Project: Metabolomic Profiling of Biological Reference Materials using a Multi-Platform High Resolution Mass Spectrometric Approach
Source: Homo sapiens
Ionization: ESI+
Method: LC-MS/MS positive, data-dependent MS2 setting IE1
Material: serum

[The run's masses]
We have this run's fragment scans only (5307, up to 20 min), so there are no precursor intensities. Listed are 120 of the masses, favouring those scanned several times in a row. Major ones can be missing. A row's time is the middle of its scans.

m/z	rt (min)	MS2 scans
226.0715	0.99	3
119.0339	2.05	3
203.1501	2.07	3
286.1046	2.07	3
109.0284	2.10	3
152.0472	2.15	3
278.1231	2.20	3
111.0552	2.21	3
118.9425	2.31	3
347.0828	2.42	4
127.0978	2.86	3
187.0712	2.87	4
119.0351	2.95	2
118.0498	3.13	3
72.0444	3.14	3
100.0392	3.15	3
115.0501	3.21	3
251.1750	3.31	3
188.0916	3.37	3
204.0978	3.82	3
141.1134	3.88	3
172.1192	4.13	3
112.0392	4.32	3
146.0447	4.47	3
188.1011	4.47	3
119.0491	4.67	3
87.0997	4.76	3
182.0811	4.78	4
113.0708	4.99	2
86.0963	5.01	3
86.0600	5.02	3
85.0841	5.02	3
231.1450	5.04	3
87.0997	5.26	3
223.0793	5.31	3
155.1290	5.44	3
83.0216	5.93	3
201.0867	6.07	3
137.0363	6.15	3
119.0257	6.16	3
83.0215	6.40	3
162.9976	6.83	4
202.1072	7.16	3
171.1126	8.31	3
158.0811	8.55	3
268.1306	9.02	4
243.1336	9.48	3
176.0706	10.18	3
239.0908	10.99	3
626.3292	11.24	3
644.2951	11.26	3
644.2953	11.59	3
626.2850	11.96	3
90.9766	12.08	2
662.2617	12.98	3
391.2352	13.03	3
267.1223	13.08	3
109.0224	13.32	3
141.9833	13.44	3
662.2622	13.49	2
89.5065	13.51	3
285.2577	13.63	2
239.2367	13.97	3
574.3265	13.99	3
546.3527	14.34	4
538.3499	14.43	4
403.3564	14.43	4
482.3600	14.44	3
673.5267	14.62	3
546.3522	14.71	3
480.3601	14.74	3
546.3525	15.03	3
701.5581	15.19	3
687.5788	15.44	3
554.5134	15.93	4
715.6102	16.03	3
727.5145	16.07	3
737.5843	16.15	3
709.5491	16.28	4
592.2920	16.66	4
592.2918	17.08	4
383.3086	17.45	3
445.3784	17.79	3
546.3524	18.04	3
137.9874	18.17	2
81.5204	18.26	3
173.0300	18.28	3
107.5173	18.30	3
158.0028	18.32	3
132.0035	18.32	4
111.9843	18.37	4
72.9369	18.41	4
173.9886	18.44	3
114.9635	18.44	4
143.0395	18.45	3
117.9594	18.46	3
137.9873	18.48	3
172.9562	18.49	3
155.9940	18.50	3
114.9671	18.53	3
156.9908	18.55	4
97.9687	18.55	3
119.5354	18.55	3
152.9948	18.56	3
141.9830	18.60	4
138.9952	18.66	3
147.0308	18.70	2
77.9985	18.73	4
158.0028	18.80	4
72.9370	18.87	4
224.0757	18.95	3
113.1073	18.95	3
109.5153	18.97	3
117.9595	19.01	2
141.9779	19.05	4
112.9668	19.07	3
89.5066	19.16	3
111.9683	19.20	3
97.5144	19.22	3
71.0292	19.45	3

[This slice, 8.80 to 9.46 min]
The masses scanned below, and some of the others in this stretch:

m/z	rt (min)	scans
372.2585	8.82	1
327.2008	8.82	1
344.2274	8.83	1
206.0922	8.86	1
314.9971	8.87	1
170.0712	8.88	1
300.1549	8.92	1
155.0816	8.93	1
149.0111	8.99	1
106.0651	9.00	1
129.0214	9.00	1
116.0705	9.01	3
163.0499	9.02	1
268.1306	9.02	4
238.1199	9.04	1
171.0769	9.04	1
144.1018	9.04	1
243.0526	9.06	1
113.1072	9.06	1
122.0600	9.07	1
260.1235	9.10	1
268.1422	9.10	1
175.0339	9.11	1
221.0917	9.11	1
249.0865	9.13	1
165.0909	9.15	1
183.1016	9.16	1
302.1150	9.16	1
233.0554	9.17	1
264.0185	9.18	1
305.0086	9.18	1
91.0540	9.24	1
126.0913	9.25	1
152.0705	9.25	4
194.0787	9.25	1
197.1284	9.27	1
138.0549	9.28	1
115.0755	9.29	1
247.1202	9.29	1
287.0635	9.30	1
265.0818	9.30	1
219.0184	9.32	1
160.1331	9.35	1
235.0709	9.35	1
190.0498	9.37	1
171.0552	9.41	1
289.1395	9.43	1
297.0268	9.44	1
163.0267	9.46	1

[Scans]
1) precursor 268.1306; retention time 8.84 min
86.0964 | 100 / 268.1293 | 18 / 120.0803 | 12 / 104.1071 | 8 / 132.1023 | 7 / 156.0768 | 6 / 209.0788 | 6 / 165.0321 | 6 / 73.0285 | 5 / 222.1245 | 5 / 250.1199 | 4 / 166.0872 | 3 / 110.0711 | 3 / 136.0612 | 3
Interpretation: Best ion formula, uncertain: C12H23KNO3+. Another ion of the same compound would help confirm this. Confidence 0.60.
Fragment ions: 268.1293 precursor | 222.1245 C11H21KNO+ | 165.0321 C7H10KO2+ | 132.1023 C6H14NO2+ | 120.0803 C8H10N+ | 104.1071 C5H14NO+ | 86.0964 C5H12N+ | 73.0285 C3H5O2+

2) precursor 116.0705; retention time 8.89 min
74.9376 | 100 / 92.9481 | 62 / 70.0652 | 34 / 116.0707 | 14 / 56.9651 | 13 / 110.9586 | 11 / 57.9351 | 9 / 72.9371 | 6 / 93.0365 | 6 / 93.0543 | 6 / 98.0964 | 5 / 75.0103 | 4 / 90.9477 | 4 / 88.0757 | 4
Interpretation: Composition C5H10NO2+; not identified further. Some main peaks are unassigned, so the spectrum may be mixed.

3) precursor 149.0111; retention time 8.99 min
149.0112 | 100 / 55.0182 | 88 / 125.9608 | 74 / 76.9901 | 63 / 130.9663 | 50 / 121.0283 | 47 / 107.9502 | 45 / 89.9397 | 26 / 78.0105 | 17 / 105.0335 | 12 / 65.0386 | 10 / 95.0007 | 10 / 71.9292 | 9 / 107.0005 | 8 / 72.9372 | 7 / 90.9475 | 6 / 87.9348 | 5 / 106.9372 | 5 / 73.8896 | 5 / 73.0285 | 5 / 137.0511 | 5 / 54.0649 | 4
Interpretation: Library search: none. No confident formula. By mass alone: 73.0285 C3H5O2+, 55.0182 C3H3O+.

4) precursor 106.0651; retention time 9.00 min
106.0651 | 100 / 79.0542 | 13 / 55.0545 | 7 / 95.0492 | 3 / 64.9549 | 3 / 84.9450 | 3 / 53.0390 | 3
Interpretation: Composition C7H8N+; not identified further.

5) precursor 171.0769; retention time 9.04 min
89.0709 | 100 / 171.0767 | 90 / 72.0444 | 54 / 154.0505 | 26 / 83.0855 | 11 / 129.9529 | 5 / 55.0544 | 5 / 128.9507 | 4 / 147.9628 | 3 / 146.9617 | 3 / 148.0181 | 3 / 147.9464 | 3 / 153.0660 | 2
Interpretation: C7H11N2O3+; most likely C7H10N2O3 as [M+H]+. No structure assigned. Confidence 0.92.
Possible structures for C7H10N2O3 [M+H]+ (probability): 0.51 1-methyl-5-imidazolelactic acid, Cn1cncc1CC(O)C(=O)O | 0.49 none of these
Fragment ions: 171.0767 precursor | 154.0505 C7H8NO3+ | 89.0709 C3H9N2O+ | 83.0855 C6H11+ | 72.0444 C3H6NO+ | 55.0544 C4H7+

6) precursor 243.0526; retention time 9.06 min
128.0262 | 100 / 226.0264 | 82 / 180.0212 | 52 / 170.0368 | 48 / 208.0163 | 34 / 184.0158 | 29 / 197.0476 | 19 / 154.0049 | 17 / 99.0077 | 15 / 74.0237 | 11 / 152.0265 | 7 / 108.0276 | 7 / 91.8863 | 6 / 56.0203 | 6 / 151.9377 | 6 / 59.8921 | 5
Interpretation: 4-Chlorokynurenine, C10H11ClN2O3, [M+H]+, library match (level 2). SMILES Nc1cc(Cl)ccc1C(=O)CC(N)C(=O)O Stereochemistry is not determined.
Fragment ions: 226.0264 C10H9ClNO3+ | 208.0163 C10H7ClNO2+ | 197.0476 C9H10ClN2O+ | 184.0158 C8H7ClNO2+ | 180.0212 C9H7ClNO+ | 170.0368 C8H9ClNO+ from *CC(=O)c1ccc(Cl)cc1N | 154.0049 C7H5ClNO+ from *C(=O)c1ccc(Cl)cc1N | 152.0265 C8H7ClN+ | 128.0262 C6H7ClN+ from *c1ccc(Cl)cc1N | 74.0237 C2H4NO2+

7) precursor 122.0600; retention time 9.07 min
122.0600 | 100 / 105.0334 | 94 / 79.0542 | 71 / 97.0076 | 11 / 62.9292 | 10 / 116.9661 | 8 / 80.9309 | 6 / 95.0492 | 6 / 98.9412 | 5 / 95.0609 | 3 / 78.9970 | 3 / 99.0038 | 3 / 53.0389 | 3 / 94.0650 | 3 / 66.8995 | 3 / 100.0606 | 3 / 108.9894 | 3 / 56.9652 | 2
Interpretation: Composition C7H8NO+; not identified further. Confidence 1.00.
Fragment ions: 122.0600 precursor | 105.0334 C7H5O+ | 95.0492 C6H7O+ | 79.0542 C6H7+

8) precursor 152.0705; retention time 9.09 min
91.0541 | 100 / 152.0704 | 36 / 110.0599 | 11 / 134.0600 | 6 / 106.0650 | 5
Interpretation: Composition C8H10NO2+; not identified further. Confidence 1.00.
Fragment ions: 152.0704 precursor | 134.0600 C8H8NO+ | 110.0599 C6H8NO+ | 106.0650 C7H8N+ | 91.0541 C7H7+

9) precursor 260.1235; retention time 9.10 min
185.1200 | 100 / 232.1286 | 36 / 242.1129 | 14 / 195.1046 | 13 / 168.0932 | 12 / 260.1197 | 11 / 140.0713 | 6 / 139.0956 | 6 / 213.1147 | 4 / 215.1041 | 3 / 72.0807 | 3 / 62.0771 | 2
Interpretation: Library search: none. No confident formula. Mass differences fit H2O to 242.1129, CO to 232.1286.

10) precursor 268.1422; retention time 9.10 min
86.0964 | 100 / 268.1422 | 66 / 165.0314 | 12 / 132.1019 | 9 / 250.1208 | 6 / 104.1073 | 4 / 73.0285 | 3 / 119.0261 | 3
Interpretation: Tentatively Oxolamine, CCN(CC)CCc1nc(-c2ccccc2)no1 (C14H19N3O, [M+Na]+). Confidence 0.64.
Possible structures for C14H19N3O [M+Na]+ (probability): 0.64 Oxolamine, CCN(CC)CCc1nc(-c2ccccc2)no1 | 0.36 none of these
Fragment ions: 268.1422 precursor | 165.0314 C10H6NaO+ | 104.1073 C5H14NO+ | 86.0964 C5H12N+

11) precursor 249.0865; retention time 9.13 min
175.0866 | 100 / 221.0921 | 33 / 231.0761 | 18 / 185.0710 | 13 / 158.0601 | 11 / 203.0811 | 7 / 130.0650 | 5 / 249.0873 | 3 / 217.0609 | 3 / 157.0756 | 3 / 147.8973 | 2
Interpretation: C12H13N2O4+; most likely C12H12N2O4 as [M+H]+. No structure assigned. Confidence 0.96.
Possible structures for C12H12N2O4 [M+H]+ (probability): 0.45 2-formamido-3-(5-hydroxy-1H-indol-3-yl)propanoic acid, O=CNC(Cc1c[nH]c2ccc(O)cc12)C(=O)O | 0.03 O=CNC(CC1C(=O)Nc2ccccc21)C(=O)O (in silico) | 0.52 none of these
Fragment ions: 249.0873 precursor | 231.0761 C12H11N2O3+ | 221.0921 C11H13N2O3+ | 203.0811 C11H11N2O2+ | 185.0710 C11H9N2O+ | 175.0866 C10H11N2O+ | 158.0601 C10H8NO+ | 130.0650 C9H8N+

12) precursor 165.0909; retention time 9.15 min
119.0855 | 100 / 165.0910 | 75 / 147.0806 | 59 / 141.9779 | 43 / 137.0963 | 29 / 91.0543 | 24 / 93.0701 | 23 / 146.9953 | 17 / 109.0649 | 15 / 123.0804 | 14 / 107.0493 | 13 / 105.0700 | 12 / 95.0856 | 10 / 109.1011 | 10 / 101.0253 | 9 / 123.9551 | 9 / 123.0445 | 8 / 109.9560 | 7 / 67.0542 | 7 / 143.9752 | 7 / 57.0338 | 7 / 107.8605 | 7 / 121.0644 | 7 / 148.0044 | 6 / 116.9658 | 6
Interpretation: Composition C10H13O2+; not identified further. Confidence 1.00.
Fragment ions: 165.0910 precursor | 147.0806 C10H11O+ | 137.0963 C9H13O+ | 123.0804 C8H11O+ | 123.0445 C7H7O2+ | 121.0644 C8H9O+ | 119.0855 C9H11+ | 109.1011 C8H13+ | 109.0649 C7H9O+ | 107.0493 C7H7O+ | 105.0700 C8H9+ | 95.0856 C7H11+ | 93.0701 C7H9+ | 91.0543 C7H7+ | 67.0542 C5H7+ | 57.0338 C3H5O+

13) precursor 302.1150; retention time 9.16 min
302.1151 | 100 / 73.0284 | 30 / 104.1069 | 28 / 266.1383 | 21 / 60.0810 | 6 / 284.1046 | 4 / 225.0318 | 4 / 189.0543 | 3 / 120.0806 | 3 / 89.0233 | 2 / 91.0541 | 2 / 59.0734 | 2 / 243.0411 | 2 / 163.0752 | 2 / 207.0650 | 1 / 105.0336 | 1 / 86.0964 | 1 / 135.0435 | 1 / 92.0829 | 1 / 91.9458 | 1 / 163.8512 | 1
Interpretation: C14H21ClNO4+; most likely C14H20ClNO4 as [M+H]+. No structure assigned. Confidence 0.74.
Fragment ions: 302.1151 precursor | 284.1046 C14H19ClNO3+ | 266.1383 C14H20NO4+ | 243.0411 C11H12ClO4+ | 225.0318 C11H10ClO3+ | 163.0752 C10H11O2+ | 120.0806 C8H10N+ | 104.1069 C5H14NO+ | 91.0541 C7H7+ | 89.0233 C3H5O3+ | 73.0284 C3H5O2+ | 60.0810 C3H10N+

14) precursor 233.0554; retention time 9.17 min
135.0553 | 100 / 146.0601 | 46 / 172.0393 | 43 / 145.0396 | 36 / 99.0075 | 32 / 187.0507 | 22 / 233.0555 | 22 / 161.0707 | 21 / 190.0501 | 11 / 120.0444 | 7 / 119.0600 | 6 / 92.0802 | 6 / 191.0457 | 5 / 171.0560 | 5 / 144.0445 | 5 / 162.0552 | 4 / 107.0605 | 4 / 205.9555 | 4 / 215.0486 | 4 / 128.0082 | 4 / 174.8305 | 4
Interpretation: Composition C11H9N2O4+; not identified further. Confidence 0.99.
Fragment ions: 233.0555 precursor | 191.0457 C9H7N2O3+ | 190.0501 C10H8NO3+ | 187.0507 C10H7N2O2+ | 172.0393 C10H6NO2+ | 171.0560 C10H7N2O+ | 162.0552 C9H8NO2+ | 161.0707 C9H9N2O+ | 146.0601 C9H8NO+ | 145.0396 C8H5N2O+ | 144.0445 C9H6NO+ | 135.0553 C7H7N2O+ | 120.0444 C7H6NO+ | 119.0600 C7H7N2+ | 99.0075 C4H3O3+

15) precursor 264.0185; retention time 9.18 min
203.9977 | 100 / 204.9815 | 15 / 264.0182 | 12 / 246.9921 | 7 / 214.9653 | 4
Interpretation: C10H12Cl2NO3+; most likely C10H11Cl2NO3 as [M+H]+. No structure assigned. Confidence 0.99.
Possible structures for C10H11Cl2NO3 [M+H]+ (probability): 0.20 COC(=O)C(N)Cc1cc(Cl)c(O)c(Cl)c1 (in silico) | 0.80 none of these
Fragment ions: 264.0182 precursor | 246.9921 C10H9Cl2O3+ | 204.9815 C8H7Cl2O2+ | 203.9977 C8H8Cl2NO+

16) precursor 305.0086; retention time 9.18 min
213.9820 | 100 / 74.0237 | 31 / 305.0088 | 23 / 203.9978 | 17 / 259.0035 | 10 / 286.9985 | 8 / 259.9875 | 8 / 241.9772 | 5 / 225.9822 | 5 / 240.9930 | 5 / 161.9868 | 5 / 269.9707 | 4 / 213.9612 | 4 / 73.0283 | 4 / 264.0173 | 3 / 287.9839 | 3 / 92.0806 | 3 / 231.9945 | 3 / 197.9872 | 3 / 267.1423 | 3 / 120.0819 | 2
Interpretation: C11H11Cl2N2O4+; most likely C11H10Cl2N2O4 as [M+H]+. No structure assigned. Confidence 0.97.
Possible structures for C11H10Cl2N2O4 [M+H]+ (probability): 0.11 NC(CC(=O)c1cc(Cl)cc(Cl)c1NC=O)C(=O)O (in silico) | 0.07 NC(CC(=O)c1cc(Cl)c(Cl)cc1NC=O)C(=O)O (in silico) | 0.82 none of these
Fragment ions: 305.0088 precursor | 286.9985 C11H9Cl2N2O3+ | 259.9875 C10H8Cl2NO3+ | 259.0035 C10H9Cl2N2O2+ | 241.9772 C10H6Cl2NO2+ | 240.9930 C10H7Cl2N2O+ | 225.9822 C10H6Cl2NO+ | 213.9820 C9H6Cl2NO+ | 203.9978 C8H8Cl2NO+ | 161.9868 C6H6Cl2N+ | 74.0237 C2H4NO2+

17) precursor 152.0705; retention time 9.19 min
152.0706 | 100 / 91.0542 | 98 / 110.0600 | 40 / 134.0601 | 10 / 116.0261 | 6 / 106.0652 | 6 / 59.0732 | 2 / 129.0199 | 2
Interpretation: C8H10NO2+; most likely C8H9NO2 as [M+H]+. No structure assigned. Confidence 0.82.
Possible structures for C8H9NO2 [M+H]+ (probability): 0.12 N-hydroxy-2-phenylacetamide, O=C(Cc1ccccc1)NO | 0.03 Benzyl carbamate, NC(=O)OCc1ccccc1 | 0.85 none of these
Fragment ions: 152.0706 precursor | 134.0601 C8H8NO+ | 110.0600 C6H8NO+ | 106.0652 C7H8N+ | 91.0542 C7H7+

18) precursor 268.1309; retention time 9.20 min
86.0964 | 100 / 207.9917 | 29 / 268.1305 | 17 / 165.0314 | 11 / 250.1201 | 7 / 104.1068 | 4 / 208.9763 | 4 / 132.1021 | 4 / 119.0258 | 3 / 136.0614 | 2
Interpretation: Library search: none. Ranked ion formulas (unconfirmed): C10H23NO5P+, score 0.62; C11H23ClNO4+, score 0.11. Top candidate: [M+H]+ of C10H22NO5P. Assuming C10H23NO5P+: assigned ions: 250.1201 C10H21NO4P+, 165.0314 C5H10O4P+, 104.1068 C5H14NO+, 86.0964 C5H12N+.

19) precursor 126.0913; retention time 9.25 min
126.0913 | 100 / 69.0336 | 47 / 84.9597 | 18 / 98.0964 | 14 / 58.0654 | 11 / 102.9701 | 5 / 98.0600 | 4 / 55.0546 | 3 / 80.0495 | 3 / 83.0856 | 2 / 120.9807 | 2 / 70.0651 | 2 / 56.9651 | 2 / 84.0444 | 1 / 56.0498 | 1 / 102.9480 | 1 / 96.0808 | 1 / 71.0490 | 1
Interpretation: Composition C7H12NO+; not identified further. Confidence 1.00.
Fragment ions: 126.0913 precursor | 98.0964 C6H12N+ | 98.0600 C5H8NO+ | 80.0495 C5H6N+ | 69.0336 C4H5O+ | 58.0654 C3H8N+ | 55.0546 C4H7+

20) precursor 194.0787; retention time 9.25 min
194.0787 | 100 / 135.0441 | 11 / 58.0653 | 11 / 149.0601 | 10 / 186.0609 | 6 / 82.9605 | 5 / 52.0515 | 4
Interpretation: Composition C8H13NNaO3+; not identified further. Another ion of the same compound would help confirm this.

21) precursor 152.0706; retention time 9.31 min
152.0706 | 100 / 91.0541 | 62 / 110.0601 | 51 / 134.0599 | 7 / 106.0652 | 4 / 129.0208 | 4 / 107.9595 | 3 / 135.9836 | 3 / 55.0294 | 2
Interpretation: Composition C8H10NO2+; not identified further. Confidence 1.00.
Fragment ions: 152.0706 precursor | 134.0599 C8H8NO+ | 110.0601 C6H8NO+ | 106.0652 C7H8N+ | 91.0541 C7H7+

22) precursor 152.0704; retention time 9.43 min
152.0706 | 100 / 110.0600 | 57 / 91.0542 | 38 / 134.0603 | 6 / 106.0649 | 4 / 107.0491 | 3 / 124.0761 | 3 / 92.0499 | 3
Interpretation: Composition C8H10NO2+; not identified further. Confidence 1.00.
Fragment ions: 152.0706 precursor | 134.0603 C8H8NO+ | 124.0761 C7H10NO+ | 110.0600 C6H8NO+ | 107.0491 C7H7O+ | 106.0649 C7H8N+ | 92.0499 C6H6N+ | 91.0542 C7H7+

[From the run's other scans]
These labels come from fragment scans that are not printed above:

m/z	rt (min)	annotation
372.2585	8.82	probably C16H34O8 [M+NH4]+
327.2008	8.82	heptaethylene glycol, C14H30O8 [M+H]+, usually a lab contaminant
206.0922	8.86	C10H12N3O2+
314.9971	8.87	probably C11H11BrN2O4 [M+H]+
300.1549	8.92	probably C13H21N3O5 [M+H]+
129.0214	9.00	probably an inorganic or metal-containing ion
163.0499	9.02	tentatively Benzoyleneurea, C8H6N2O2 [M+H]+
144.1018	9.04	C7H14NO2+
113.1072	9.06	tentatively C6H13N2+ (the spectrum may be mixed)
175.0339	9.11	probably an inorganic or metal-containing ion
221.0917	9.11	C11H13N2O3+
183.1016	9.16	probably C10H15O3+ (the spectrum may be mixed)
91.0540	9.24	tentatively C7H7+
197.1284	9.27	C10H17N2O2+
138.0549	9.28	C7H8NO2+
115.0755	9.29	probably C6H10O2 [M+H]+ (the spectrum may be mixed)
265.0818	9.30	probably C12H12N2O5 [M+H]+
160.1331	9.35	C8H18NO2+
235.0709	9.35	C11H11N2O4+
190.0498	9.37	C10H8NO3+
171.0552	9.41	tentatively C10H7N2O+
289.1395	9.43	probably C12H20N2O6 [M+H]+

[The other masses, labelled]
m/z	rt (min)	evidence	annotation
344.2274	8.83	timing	probably [M+NH4]+ of the molecule that gives 327.2008 (heptaethylene glycol), usually a lab contaminant
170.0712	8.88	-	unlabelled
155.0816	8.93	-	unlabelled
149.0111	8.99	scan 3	unlabelled
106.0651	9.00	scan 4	probably C7H8N+
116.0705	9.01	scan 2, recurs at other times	probably C5H10NO2+ (the spectrum may be mixed) (perhaps background, or a peak's tail)
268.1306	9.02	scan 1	tentatively C12H23KNO3+
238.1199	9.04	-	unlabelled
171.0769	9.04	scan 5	probably C7H10N2O3 [M+H]+
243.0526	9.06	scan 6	putatively 4-Chlorokynurenine, C10H11ClN2O3 [M+H]+
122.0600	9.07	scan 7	C7H8NO+
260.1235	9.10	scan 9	unlabelled
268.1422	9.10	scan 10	tentatively Oxolamine, C14H19N3O [M+Na]+
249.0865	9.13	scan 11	probably C12H12N2O4 [M+H]+
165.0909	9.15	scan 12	C10H13O2+
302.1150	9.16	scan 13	probably C14H20ClNO4 [M+H]+
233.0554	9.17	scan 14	C11H9N2O4+
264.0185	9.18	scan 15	probably C10H11Cl2NO3 [M+H]+
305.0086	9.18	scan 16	probably C11H10Cl2N2O4 [M+H]+
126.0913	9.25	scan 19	C7H12NO+
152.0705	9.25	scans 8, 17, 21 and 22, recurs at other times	probably C8H9NO2 [M+H]+ (perhaps background, or a peak's tail)
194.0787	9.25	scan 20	probably C8H13NNaO3+
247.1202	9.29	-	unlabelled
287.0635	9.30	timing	probably [M+Na]+ of the molecule that gives 265.0818 (C12H12N2O5)
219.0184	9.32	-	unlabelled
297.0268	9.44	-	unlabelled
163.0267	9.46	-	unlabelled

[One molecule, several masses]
- At 8.82 min, 2 masses probably come from one molecule, heptaethylene glycol (C14H30O8), usually a lab contaminant: 327.2008 [M+H]+ and 344.2274 [M+NH4]+.
- At 9.30 min, 2 masses probably come from one molecule, C12H12N2O5: 265.0818 [M+H]+ and 287.0635 [M+Na]+.